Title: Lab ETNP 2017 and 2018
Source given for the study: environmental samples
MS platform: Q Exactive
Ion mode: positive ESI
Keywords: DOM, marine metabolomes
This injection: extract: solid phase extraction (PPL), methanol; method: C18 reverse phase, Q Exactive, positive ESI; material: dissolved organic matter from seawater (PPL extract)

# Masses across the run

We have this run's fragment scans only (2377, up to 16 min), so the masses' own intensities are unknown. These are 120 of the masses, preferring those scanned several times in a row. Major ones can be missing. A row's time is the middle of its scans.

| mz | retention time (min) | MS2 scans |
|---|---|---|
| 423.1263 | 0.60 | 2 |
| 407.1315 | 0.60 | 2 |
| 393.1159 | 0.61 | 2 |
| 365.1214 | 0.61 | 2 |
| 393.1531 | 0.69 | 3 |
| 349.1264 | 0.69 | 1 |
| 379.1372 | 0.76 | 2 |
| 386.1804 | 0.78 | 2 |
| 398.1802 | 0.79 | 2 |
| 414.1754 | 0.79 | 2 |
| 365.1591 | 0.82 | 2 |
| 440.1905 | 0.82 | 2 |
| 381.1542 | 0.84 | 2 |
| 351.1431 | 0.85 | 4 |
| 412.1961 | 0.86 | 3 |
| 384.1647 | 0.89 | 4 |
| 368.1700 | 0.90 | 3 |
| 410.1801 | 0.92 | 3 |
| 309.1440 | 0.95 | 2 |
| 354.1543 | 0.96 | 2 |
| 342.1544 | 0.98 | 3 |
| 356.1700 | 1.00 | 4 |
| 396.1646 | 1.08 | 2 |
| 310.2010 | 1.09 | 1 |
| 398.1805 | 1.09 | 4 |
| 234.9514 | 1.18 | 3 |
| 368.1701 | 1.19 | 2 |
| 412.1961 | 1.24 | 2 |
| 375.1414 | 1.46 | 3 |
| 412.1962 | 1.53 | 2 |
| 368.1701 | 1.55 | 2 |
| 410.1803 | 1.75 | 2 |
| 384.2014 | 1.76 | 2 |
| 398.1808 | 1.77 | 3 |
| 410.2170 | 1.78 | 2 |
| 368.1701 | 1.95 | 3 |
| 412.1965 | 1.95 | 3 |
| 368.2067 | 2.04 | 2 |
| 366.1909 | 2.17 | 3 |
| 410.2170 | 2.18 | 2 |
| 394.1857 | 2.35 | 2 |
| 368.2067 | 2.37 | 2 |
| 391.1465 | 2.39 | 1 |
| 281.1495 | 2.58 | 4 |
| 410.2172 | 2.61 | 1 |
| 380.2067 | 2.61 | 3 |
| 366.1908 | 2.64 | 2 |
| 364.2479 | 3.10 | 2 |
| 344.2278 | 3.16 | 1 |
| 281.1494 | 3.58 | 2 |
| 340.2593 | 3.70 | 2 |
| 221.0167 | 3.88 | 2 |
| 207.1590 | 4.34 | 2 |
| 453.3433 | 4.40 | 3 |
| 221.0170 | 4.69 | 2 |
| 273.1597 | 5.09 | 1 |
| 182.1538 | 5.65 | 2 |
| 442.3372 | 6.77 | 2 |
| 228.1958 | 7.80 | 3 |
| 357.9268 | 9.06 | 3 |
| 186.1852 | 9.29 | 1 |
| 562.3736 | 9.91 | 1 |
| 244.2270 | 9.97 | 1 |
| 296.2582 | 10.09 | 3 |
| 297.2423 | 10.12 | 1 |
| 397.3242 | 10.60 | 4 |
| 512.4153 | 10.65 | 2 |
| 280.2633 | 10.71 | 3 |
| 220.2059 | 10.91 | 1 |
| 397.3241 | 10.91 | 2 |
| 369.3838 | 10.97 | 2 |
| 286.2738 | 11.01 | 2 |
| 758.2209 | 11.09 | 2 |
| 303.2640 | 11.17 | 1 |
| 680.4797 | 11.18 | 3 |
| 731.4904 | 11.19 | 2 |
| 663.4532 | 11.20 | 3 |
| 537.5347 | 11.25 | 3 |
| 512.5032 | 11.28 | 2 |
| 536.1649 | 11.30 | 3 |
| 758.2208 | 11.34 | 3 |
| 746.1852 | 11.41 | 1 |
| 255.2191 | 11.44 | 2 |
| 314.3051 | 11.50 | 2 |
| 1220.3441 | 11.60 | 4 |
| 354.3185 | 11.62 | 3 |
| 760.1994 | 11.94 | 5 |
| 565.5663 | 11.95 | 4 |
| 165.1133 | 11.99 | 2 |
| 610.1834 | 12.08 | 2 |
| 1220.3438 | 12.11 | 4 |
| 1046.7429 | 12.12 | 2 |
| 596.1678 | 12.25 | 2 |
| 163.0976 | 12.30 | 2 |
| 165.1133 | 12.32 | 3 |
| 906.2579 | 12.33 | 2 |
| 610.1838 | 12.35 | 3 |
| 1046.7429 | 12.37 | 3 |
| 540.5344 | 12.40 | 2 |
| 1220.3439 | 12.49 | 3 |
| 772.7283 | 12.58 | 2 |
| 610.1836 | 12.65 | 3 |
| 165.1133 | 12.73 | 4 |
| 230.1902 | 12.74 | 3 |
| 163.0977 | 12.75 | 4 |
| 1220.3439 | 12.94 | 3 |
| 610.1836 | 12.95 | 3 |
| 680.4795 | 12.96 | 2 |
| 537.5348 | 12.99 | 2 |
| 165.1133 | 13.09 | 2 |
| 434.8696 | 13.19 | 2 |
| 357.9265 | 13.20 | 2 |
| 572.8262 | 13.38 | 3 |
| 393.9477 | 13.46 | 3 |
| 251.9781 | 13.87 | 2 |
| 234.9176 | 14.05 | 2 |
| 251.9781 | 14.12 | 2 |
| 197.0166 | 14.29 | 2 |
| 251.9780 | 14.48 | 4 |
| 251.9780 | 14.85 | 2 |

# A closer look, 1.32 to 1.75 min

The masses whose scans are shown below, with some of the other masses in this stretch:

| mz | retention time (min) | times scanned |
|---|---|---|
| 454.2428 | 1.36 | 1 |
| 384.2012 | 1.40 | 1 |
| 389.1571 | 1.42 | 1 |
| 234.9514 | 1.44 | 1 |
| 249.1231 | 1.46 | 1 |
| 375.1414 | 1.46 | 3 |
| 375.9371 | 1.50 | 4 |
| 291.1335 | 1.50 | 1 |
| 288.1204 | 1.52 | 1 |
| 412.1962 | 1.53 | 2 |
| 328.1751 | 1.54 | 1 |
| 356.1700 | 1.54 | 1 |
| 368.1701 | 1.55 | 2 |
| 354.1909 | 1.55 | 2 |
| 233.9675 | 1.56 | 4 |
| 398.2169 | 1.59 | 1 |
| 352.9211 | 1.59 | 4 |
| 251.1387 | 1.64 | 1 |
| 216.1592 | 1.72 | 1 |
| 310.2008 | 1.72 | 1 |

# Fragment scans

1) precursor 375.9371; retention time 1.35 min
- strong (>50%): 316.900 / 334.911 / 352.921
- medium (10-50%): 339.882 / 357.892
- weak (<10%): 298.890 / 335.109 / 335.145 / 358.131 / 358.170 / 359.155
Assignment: Reads as inorganic or metal-containing ion.

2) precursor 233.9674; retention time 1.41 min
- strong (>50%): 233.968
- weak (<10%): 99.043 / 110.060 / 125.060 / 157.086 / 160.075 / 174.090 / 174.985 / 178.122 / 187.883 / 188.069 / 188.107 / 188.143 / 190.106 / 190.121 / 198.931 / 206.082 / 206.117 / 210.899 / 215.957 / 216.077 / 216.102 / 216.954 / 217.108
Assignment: Neutral losses: H2O to 215.957, H2O + NH3 to 198.931.

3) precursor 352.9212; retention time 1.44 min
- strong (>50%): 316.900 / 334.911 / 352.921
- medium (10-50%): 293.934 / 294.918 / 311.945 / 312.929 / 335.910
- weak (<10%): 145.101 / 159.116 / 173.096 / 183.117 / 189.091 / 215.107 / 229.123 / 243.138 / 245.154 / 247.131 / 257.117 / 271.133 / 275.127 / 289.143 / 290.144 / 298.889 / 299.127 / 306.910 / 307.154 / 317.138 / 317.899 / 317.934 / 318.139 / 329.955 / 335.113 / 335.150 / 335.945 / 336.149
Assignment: Reads as inorganic or metal-containing ion.

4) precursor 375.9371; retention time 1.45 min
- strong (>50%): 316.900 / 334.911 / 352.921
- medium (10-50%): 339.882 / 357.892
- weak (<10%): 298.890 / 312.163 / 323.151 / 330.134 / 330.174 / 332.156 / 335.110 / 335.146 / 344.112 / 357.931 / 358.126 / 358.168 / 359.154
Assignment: Reads as inorganic or metal-containing ion.

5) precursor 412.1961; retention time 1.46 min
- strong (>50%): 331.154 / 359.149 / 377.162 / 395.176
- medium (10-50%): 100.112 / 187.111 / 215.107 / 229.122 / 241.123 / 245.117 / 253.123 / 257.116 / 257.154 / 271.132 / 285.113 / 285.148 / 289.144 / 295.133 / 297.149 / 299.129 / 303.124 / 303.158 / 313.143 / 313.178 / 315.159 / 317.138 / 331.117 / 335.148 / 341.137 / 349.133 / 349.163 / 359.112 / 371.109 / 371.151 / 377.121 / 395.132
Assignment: Fragment formulas: 359.149 C20H23O6+, 331.154 C19H23O5+. C20H30NO8+; most likely C20H26O8 as [M+NH4]+. No structure assigned.

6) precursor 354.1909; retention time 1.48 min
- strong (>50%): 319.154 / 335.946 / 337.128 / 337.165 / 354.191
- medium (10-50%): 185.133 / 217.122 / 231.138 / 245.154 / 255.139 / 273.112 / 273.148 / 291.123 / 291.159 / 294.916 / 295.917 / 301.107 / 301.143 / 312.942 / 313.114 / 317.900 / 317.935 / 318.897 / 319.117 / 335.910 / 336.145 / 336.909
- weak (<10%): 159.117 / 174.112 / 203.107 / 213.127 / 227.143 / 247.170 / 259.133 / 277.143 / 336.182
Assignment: C18H28NO6+; most likely C18H24O6 as [M+NH4]+. No structure assigned.

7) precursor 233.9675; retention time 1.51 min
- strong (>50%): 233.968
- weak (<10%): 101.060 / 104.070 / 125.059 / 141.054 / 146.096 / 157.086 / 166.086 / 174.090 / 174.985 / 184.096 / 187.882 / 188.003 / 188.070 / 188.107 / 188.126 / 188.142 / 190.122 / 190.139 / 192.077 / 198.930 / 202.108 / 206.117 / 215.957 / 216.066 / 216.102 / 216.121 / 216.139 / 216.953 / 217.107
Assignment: Neutral losses: H2O to 215.957, H2O + NH3 to 198.930.

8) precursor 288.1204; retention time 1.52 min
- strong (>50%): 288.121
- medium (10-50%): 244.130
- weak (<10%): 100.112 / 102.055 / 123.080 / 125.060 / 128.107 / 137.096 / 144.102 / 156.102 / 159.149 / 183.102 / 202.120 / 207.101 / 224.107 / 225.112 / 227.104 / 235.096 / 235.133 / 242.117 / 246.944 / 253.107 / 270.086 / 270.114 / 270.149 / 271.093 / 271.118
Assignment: Fragments: 271.093 C14H16NaO4+, 244.130 C13H19NNaO2+, 156.102 C8H14NO2+, 128.107 C7H14NO+. C14H19NNaO4+; most likely C14H19NO4 as [M+Na]+. No structure assigned.
Chance of each structure for C14H19NO4 [M+Na]+: Mesopram, CCCOc1cc(C2(C)CNC(=O)O2)ccc1OC: 0.12 | other: 0.88

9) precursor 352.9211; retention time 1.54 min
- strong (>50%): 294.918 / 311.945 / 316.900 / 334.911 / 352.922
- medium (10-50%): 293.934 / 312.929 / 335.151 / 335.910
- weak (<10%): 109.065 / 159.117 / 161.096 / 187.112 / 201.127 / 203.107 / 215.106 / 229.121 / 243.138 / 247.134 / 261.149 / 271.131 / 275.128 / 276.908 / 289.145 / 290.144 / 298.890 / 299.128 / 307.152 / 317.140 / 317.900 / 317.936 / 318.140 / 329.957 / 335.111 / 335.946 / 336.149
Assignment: Reads as inorganic or metal-containing ion.

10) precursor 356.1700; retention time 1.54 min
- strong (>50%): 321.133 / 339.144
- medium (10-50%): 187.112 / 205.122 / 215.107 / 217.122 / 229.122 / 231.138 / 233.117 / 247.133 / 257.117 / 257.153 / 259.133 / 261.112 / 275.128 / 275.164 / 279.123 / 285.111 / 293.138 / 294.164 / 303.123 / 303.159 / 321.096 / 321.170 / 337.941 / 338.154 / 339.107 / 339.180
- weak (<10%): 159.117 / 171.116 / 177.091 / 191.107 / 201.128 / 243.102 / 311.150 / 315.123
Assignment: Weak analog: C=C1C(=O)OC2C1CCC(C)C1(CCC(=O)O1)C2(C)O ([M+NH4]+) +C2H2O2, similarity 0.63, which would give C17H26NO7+. Tentative formulas, best first: C17H26NO7+ 0.86. The first would be C17H22O7 as [M+NH4]+. Neutral losses: NH3 to 339.144, H2O + NH3 to 321.133. By mass alone: 159.117 C12H15+.

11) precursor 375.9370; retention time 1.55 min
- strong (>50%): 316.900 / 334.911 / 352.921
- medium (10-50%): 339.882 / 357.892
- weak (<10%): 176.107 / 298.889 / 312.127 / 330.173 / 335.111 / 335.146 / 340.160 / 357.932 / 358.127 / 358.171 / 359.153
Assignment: Reads as inorganic or metal-containing ion.

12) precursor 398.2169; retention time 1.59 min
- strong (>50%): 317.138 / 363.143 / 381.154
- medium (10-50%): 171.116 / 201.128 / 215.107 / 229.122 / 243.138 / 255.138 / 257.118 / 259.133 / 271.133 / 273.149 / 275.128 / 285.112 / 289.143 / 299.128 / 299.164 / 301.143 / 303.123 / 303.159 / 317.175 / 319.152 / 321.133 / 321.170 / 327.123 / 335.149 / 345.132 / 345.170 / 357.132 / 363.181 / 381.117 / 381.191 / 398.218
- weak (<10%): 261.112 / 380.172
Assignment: Fragments: 345.170 C20H25O5+, 335.149 C18H23O6+, 317.138 C18H21O5+, 299.128 C18H19O4+. C20H32NO7+; most likely C20H28O7 as [M+NH4]+. No structure assigned.

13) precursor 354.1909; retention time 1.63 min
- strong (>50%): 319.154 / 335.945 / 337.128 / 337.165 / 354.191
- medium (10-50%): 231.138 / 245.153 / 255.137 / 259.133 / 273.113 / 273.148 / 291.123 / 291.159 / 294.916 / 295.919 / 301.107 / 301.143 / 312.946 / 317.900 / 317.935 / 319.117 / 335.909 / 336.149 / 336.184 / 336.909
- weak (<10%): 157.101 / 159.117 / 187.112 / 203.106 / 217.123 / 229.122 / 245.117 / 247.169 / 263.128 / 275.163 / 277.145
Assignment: C18H28NO6+; most likely C18H24O6 as [M+NH4]+. No structure assigned.

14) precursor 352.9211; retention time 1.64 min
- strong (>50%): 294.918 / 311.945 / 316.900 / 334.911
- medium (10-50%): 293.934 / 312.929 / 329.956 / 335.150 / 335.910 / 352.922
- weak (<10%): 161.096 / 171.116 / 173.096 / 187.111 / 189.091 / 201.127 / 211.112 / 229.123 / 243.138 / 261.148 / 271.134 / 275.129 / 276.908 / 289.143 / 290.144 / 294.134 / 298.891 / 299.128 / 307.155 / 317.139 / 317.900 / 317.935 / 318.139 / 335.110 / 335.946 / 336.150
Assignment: Reads as inorganic or metal-containing ion.

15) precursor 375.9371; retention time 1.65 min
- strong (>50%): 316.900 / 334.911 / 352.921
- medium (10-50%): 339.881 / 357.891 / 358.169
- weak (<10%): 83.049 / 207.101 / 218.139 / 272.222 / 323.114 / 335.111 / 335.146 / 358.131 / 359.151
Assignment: Reads as inorganic or metal-containing ion.

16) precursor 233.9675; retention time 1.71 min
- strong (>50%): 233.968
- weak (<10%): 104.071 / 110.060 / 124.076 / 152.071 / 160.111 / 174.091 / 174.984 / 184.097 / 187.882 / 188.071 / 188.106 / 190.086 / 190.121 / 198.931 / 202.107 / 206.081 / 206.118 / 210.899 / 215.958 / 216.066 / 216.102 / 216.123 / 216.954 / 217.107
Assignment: Neutral losses: H2O to 215.958, H2O + NH3 to 198.931.

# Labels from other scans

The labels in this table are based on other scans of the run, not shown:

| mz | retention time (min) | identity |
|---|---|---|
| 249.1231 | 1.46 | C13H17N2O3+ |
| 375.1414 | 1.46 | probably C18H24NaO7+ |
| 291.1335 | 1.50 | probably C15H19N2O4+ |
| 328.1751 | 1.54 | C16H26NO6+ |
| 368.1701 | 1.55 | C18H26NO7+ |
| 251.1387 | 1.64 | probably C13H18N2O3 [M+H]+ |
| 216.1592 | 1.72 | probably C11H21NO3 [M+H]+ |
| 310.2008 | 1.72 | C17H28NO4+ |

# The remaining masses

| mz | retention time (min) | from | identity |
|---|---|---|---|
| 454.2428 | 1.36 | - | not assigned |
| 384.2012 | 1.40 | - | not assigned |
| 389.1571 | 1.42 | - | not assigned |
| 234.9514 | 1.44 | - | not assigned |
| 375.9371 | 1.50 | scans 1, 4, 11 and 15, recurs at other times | probably an inorganic or metal-containing ion (perhaps background, or a peak's tail) |
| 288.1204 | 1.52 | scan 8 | probably C14H19NO4 [M+Na]+ |
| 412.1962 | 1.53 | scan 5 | probably C20H26O8 [M+NH4]+ |
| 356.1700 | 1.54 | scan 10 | not assigned |
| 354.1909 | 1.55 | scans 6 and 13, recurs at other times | probably C18H24O6 [M+NH4]+ (perhaps background, or a peak's tail) |
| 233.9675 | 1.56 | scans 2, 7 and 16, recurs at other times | not assigned (perhaps background, or a peak's tail) |
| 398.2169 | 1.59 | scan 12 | probably C20H28O7 [M+NH4]+ |
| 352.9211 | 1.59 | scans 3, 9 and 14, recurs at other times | probably an inorganic or metal-containing ion (perhaps background, or a peak's tail) |